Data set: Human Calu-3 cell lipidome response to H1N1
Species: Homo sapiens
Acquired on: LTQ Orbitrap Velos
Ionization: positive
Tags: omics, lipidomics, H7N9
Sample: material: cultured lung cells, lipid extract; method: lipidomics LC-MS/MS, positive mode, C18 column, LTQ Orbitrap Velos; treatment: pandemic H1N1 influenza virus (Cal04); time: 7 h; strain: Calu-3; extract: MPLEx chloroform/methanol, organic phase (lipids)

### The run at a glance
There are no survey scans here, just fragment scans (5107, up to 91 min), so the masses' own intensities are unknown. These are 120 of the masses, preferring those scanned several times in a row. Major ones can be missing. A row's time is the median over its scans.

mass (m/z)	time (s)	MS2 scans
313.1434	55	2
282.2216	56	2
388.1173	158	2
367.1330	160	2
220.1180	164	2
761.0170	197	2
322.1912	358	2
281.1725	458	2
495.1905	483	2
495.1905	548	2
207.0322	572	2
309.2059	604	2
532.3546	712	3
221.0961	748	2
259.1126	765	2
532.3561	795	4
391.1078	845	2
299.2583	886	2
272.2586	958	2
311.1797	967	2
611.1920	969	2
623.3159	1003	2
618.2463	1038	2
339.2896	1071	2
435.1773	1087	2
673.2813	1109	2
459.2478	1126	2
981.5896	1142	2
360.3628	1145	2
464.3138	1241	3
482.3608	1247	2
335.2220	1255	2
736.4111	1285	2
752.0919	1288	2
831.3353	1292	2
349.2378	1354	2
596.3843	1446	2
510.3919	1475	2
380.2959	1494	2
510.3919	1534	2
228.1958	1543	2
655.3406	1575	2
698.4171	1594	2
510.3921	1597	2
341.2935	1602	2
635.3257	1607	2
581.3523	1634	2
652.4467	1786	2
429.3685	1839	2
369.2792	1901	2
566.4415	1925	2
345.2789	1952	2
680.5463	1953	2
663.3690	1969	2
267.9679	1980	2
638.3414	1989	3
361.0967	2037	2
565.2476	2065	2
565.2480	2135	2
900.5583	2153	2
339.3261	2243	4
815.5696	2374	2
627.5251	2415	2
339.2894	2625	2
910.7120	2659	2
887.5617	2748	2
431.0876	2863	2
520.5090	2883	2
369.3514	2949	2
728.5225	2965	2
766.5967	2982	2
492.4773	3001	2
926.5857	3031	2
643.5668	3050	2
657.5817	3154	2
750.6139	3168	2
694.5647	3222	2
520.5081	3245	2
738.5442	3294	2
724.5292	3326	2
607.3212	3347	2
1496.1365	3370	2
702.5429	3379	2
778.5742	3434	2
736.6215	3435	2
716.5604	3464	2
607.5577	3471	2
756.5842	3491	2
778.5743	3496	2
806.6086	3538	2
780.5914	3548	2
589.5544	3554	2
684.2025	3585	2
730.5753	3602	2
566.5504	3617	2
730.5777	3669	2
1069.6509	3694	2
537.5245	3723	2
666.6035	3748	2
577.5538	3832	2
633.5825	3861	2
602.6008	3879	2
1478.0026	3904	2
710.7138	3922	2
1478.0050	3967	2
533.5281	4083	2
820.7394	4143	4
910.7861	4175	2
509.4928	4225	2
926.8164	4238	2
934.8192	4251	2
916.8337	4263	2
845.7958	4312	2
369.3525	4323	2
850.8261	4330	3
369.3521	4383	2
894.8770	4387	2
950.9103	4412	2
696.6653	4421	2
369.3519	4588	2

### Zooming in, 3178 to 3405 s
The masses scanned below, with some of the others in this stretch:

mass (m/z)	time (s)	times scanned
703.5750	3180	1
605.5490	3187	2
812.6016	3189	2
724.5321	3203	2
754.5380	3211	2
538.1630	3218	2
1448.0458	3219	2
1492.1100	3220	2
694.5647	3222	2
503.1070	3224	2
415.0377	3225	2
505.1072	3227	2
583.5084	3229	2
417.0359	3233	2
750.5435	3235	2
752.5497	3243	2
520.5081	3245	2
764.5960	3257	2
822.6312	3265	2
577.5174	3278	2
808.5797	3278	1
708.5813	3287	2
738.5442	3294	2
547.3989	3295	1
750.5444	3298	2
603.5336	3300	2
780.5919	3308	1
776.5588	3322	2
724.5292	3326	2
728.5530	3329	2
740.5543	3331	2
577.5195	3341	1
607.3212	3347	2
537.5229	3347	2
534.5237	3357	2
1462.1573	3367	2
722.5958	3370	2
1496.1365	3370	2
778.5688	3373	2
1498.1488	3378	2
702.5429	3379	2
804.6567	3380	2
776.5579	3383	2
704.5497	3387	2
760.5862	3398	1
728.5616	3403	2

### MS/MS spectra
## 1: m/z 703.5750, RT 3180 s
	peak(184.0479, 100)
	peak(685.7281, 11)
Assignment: Tentative composition C39H80N2O6P+.

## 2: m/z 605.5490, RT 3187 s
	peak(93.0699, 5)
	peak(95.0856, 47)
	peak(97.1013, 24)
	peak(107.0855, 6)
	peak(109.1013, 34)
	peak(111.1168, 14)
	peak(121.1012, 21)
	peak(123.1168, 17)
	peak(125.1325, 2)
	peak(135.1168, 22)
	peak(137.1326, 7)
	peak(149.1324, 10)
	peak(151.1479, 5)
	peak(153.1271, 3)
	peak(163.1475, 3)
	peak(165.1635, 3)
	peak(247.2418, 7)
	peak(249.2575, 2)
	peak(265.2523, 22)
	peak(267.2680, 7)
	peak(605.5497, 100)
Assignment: C39H73O4+; most likely C39H74O5 as [M+H-H2O]+. No structure assigned. (p = 0.95). Class: Glycerolipids.
Peak formulas, by exact mass: m/z 93.0699 C7H9+; m/z 95.0856 C7H11+; m/z 97.1013 C7H13+; m/z 107.0855 C8H11+; m/z 109.1013 C8H13+; m/z 111.1168 C8H15+; m/z 121.1012 C9H13+; m/z 123.1168 C9H15+; m/z 125.1325 C9H17+; m/z 135.1168 C10H15+; m/z 137.1326 C10H17+; m/z 149.1324 C11H17+; m/z 151.1479 C11H19+; m/z 153.1271 C10H17O+; m/z 163.1475 C12H19+; m/z 165.1635 C12H21+; m/z 247.2418 C18H31+; m/z 249.2575 C18H33+; m/z 265.2523 C18H33O+; m/z 267.2680 C18H35O+; m/z 605.5497 C39H73O4+ precursor

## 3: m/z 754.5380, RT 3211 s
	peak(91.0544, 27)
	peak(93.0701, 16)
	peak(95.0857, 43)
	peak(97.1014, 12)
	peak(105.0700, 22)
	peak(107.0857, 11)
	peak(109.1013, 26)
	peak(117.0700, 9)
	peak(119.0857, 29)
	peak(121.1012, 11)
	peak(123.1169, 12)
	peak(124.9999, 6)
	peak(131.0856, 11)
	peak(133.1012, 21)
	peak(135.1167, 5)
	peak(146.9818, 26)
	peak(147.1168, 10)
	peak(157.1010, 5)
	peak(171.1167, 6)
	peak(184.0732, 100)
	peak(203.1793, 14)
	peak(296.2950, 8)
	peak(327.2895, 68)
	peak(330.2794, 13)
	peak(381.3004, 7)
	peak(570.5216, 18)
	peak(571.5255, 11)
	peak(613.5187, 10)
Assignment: The ion is C42H77NO8P+. (p = 1.00). Class: Glycerophospholipids.
Peak formulas, by exact mass: m/z 91.0544 C7H7+; m/z 93.0701 C7H9+; m/z 95.0857 C7H11+; m/z 97.1014 C7H13+; m/z 105.0700 C8H9+; m/z 107.0857 C8H11+; m/z 109.1013 C8H13+; m/z 117.0700 C9H9+; m/z 119.0857 C9H11+; m/z 121.1012 C9H13+; m/z 123.1169 C9H15+; m/z 124.9999 C2H6O4P+; m/z 131.0856 C10H11+; m/z 133.1012 C10H13+; m/z 135.1167 C10H15+; m/z 147.1168 C11H15+; m/z 157.1010 C12H13+; m/z 171.1167 C13H15+; m/z 184.0732 C5H15NO4P+; m/z 203.1793 C15H23+; m/z 296.2950 C19H38NO+; m/z 327.2895 C20H39O3+; m/z 330.2794 C22H36NO+; m/z 381.3004 C23H41O4+; m/z 613.5187 C40H69O4+

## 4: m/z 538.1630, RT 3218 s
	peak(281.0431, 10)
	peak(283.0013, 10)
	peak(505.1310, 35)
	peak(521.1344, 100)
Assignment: Formula only (level 4): ion C28H21FN7O4+; adduct uncertain.
Peak formulas, by exact mass: m/z 281.0431 C9H6FN6O4+; m/z 505.1310 C27H16FN7O3+•; m/z 521.1344 C28H18FN6O4+ (loss of NH3)

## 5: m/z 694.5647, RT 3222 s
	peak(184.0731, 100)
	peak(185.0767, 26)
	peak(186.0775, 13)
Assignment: Tentative composition C38H79NO7P+. What was isolated is the M+2 isotope of that ion. (p = 0.55)

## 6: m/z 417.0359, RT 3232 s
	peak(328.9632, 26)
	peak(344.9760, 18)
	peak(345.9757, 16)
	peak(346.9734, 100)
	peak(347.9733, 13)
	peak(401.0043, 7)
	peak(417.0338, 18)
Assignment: Likely inorganic or metal-containing ion. (p = 0.80)

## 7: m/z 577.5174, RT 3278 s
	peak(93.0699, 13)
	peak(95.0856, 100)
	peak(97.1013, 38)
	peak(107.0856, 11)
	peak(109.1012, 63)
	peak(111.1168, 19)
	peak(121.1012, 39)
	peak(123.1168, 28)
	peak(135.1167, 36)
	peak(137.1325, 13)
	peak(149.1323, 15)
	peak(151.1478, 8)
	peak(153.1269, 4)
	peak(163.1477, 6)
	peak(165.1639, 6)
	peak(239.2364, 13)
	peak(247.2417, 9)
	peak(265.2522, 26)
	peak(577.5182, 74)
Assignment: The ion is C37H69O4+. (p = 1.00). Class: Glycerolipids.
Peak formulas, by exact mass: m/z 93.0699 C7H9+; m/z 95.0856 C7H11+; m/z 97.1013 C7H13+; m/z 107.0856 C8H11+; m/z 109.1012 C8H13+; m/z 111.1168 C8H15+; m/z 121.1012 C9H13+; m/z 123.1168 C9H15+; m/z 135.1167 C10H15+; m/z 137.1325 C10H17+; m/z 149.1323 C11H17+; m/z 151.1478 C11H19+; m/z 153.1269 C10H17O+; m/z 163.1477 C12H19+; m/z 165.1639 C12H21+; m/z 239.2364 C16H31O+; m/z 247.2417 C18H31+; m/z 265.2522 C18H33O+; m/z 577.5182 C37H69O4+ precursor

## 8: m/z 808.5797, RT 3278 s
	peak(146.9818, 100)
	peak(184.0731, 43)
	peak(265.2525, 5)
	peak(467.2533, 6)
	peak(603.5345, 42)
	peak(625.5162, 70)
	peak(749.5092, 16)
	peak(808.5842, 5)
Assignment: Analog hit: PC 34:1 | [M+Na]+ | delta +26.0157 | +C2H2. Likely C44H84NO8P, observed as [M+Na]+. The link is tentative.
Peak formulas, by exact mass: m/z 146.9818 C2H5NaO4P+; m/z 265.2525 C18H33O+; m/z 467.2533 C23H41NaO6P+; m/z 749.5092 C41H75NaO8P+ (loss of C3H9N); m/z 808.5842 C44H84NNaO8P+ precursor

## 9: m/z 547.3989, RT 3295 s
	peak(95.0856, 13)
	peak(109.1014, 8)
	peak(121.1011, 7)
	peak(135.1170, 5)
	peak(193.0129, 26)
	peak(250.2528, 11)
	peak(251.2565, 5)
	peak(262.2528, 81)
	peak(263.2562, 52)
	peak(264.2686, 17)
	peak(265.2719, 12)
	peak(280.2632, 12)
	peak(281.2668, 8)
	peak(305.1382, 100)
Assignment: Tentatively trioctyl benzene-1,2,4-tricarboxylate, CCCCCCCCOC(=O)c1ccc(C(=O)OCCCCCCCC)c(C(=O)OCCCCCCCC)c1 or a related isomer (C33H54O6, [M+H]+). Some main peaks are unassigned, so the spectrum may be mixed.

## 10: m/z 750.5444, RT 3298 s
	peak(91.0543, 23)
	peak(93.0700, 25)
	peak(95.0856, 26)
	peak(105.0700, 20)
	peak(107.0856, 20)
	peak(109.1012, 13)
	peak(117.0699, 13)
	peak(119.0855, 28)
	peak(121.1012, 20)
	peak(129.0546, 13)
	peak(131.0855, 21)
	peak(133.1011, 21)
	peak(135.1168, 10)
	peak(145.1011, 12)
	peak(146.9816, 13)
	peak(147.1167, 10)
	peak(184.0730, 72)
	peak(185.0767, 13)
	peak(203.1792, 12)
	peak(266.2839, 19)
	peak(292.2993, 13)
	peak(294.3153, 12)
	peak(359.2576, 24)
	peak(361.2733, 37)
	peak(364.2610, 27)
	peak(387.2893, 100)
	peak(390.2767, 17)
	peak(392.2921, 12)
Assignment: The ion is C43H77NO7P+. (p = 1.00).
Peak formulas, by exact mass: m/z 91.0543 C7H7+; m/z 93.0700 C7H9+; m/z 95.0856 C7H11+; m/z 105.0700 C8H9+; m/z 107.0856 C8H11+; m/z 109.1012 C8H13+; m/z 117.0699 C9H9+; m/z 119.0855 C9H11+; m/z 121.1012 C9H13+; m/z 129.0546 C6H9O3+; m/z 131.0855 C10H11+; m/z 133.1011 C10H13+; m/z 135.1168 C10H15+; m/z 145.1011 C11H13+; m/z 147.1167 C11H15+; m/z 184.0730 C5H15NO4P+; m/z 203.1792 C15H23+; m/z 266.2839 C18H36N+; m/z 292.2993 C20H38N+; m/z 294.3153 C20H40N+; m/z 359.2576 C23H35O3+; m/z 361.2733 C23H37O3+; m/z 364.2610 C18H39NO4P+; m/z 387.2893 C25H39O3+; m/z 390.2767 C20H41NO4P+; m/z 392.2921 C20H43NO4P+

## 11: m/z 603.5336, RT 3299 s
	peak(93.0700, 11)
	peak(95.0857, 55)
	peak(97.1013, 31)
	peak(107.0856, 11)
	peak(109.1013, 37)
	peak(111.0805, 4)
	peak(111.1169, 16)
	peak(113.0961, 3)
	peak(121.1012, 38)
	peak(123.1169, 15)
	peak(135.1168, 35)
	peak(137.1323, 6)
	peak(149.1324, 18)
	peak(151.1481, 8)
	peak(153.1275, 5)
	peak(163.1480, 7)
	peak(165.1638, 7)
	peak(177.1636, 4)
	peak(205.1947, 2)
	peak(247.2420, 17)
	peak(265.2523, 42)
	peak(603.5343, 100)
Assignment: C39H71O4+; most likely C39H72O5 as [M+H-H2O]+. No structure assigned. (p = 0.96). Class: Glycerolipids.
Peak formulas, by exact mass: m/z 93.0700 C7H9+; m/z 95.0857 C7H11+; m/z 97.1013 C7H13+; m/z 107.0856 C8H11+; m/z 109.1013 C8H13+; m/z 111.0805 C7H11O+; m/z 111.1169 C8H15+; m/z 113.0961 C7H13O+; m/z 121.1012 C9H13+; m/z 123.1169 C9H15+; m/z 135.1168 C10H15+; m/z 137.1323 C10H17+; m/z 149.1324 C11H17+; m/z 151.1481 C11H19+; m/z 153.1275 C10H17O+; m/z 163.1480 C12H19+; m/z 165.1638 C12H21+; m/z 177.1636 C13H21+; m/z 205.1947 C15H25+; m/z 247.2420 C18H31+; m/z 265.2523 C18H33O+; m/z 603.5343 C39H71O4+ precursor

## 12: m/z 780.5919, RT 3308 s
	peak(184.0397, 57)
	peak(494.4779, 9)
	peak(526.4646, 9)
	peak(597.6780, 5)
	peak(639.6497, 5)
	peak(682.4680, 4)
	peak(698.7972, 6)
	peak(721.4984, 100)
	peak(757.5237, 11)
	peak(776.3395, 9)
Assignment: Tentative composition C45H83NO7P+. This scan alone may not settle the call.

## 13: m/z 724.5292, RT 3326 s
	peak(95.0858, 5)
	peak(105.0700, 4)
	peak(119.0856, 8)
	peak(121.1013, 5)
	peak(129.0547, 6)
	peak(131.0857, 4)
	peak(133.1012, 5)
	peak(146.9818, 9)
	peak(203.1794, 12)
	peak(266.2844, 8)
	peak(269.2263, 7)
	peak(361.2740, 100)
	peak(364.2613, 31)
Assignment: The ion is C41H75NO7P+. (p = 1.00).
Peak formulas, by exact mass: m/z 95.0858 C7H11+; m/z 105.0700 C8H9+; m/z 119.0856 C9H11+; m/z 121.1013 C9H13+; m/z 129.0547 C6H9O3+; m/z 131.0857 C10H11+; m/z 133.1012 C10H13+; m/z 203.1794 C15H23+; m/z 266.2844 C18H36N+; m/z 269.2263 C20H29+; m/z 361.2740 C23H37O3+; m/z 364.2613 C18H39NO4P+

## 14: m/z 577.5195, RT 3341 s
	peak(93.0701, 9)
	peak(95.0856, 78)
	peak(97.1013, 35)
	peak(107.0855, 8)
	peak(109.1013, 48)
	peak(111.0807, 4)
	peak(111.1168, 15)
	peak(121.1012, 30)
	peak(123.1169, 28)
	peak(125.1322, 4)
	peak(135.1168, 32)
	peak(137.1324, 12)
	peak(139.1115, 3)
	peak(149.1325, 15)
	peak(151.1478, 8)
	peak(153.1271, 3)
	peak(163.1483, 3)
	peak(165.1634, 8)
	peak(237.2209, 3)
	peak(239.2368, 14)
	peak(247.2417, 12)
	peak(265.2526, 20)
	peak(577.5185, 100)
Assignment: The ion is C37H69O4+. (p = 1.00).
Peak formulas, by exact mass: m/z 93.0701 C7H9+; m/z 95.0856 C7H11+; m/z 97.1013 C7H13+; m/z 107.0855 C8H11+; m/z 109.1013 C8H13+; m/z 111.0807 C7H11O+; m/z 111.1168 C8H15+; m/z 121.1012 C9H13+; m/z 123.1169 C9H15+; m/z 125.1322 C9H17+; m/z 135.1168 C10H15+; m/z 137.1324 C10H17+; m/z 139.1115 C9H15O+; m/z 149.1325 C11H17+; m/z 151.1478 C11H19+; m/z 153.1271 C10H17O+; m/z 163.1483 C12H19+; m/z 165.1634 C12H21+; m/z 237.2209 C16H29O+; m/z 239.2368 C16H31O+; m/z 247.2417 C18H31+; m/z 265.2526 C18H33O+; m/z 577.5185 C37H69O4+ precursor

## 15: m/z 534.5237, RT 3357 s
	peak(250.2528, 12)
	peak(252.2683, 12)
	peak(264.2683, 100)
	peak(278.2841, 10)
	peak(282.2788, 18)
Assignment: Level 3: Cer 18:1;O2/17:0 | C35H69NO3 | [M+H-H2O]+. Double-bond positions are not determined.
Peak formulas, by exact mass: m/z 250.2528 C17H32N+; m/z 252.2683 C17H34N+; m/z 264.2683 C18H34N+; m/z 278.2841 C19H36N+; m/z 282.2788 C18H36NO+

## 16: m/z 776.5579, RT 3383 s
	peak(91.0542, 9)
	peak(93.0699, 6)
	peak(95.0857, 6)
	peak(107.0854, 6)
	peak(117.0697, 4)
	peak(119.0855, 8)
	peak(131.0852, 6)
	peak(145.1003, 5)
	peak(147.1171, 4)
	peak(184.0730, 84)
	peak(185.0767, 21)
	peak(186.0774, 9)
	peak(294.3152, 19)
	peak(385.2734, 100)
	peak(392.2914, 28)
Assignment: The ion is C45H79NO7P+. (p = 0.99).
Peak formulas, by exact mass: m/z 91.0542 C7H7+; m/z 93.0699 C7H9+; m/z 95.0857 C7H11+; m/z 107.0854 C8H11+; m/z 117.0697 C9H9+; m/z 119.0855 C9H11+; m/z 131.0852 C10H11+; m/z 145.1003 C11H13+; m/z 147.1171 C11H15+; m/z 184.0730 C5H15NO4P+; m/z 294.3152 C20H40N+; m/z 385.2734 C25H37O3+; m/z 392.2914 C20H43NO4P+

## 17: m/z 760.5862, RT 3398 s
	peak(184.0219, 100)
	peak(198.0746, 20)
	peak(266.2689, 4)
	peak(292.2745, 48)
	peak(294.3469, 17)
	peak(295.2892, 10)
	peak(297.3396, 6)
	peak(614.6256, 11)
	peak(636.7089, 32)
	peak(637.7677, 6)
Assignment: Tentative composition C42H83NO8P+.

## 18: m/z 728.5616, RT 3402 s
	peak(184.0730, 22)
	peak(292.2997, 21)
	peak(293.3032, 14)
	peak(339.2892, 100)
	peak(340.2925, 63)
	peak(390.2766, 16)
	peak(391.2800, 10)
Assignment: Probably PE O-36:3, C41H78NO7P, as [M+H]+. (p = 0.89).
Peak formulas, by exact mass: m/z 184.0730 C5H15NO4P+; m/z 292.2997 C20H38N+; m/z 339.2892 C21H39O3+; m/z 390.2766 C20H41NO4P+

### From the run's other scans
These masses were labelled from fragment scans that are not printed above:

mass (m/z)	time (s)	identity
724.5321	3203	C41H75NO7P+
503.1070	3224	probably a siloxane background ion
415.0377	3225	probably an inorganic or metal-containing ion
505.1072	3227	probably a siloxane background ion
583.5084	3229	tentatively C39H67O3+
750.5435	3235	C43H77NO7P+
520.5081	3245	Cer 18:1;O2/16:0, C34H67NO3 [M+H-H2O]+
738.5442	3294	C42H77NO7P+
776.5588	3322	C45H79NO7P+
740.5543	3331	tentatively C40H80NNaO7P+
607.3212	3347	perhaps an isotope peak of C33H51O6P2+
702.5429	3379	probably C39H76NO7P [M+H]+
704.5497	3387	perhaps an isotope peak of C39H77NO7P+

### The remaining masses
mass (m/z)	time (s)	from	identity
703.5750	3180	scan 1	tentatively C39H80N2O6P+
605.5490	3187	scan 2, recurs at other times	probably C39H74O5 [M+H-H2O]+ (perhaps background, or a peak's tail)
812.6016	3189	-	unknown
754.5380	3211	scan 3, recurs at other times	C42H77NO8P+ (perhaps background, or a peak's tail)
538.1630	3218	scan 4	C28H21FN7O4+
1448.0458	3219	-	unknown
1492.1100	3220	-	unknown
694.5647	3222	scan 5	perhaps an isotope peak of C38H79NO7P+
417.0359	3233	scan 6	probably an inorganic or metal-containing ion
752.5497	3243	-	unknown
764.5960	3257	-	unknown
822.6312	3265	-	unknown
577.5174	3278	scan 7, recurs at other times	C37H69O4+ (perhaps background, or a peak's tail)
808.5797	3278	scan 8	probably C44H84NO8P [M+Na]+
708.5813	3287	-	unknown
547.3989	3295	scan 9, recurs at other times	tentatively trioctyl benzene-1,2,4-tricarboxylate or an isomer, C33H54O6 [M+H]+ (the spectrum may be mixed), usually a lab contaminant (perhaps background, or a peak's tail)
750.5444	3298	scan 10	C43H77NO7P+
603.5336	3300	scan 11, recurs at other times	probably C39H72O5 [M+H-H2O]+ (perhaps background, or a peak's tail)
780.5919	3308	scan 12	tentatively C45H83NO7P+
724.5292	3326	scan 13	C41H75NO7P+
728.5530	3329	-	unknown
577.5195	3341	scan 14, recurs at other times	C37H69O4+ (perhaps background, or a peak's tail)
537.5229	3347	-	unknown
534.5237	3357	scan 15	Cer 18:1;O2/17:0, C35H69NO3 [M+H-H2O]+
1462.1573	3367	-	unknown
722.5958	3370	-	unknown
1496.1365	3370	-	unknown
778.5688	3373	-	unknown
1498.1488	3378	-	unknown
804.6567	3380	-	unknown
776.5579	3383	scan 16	C45H79NO7P+
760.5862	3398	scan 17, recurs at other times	tentatively C42H83NO8P+ (perhaps background, or a peak's tail)
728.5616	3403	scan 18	likely PE O-36:3, C41H78NO7P [M+H]+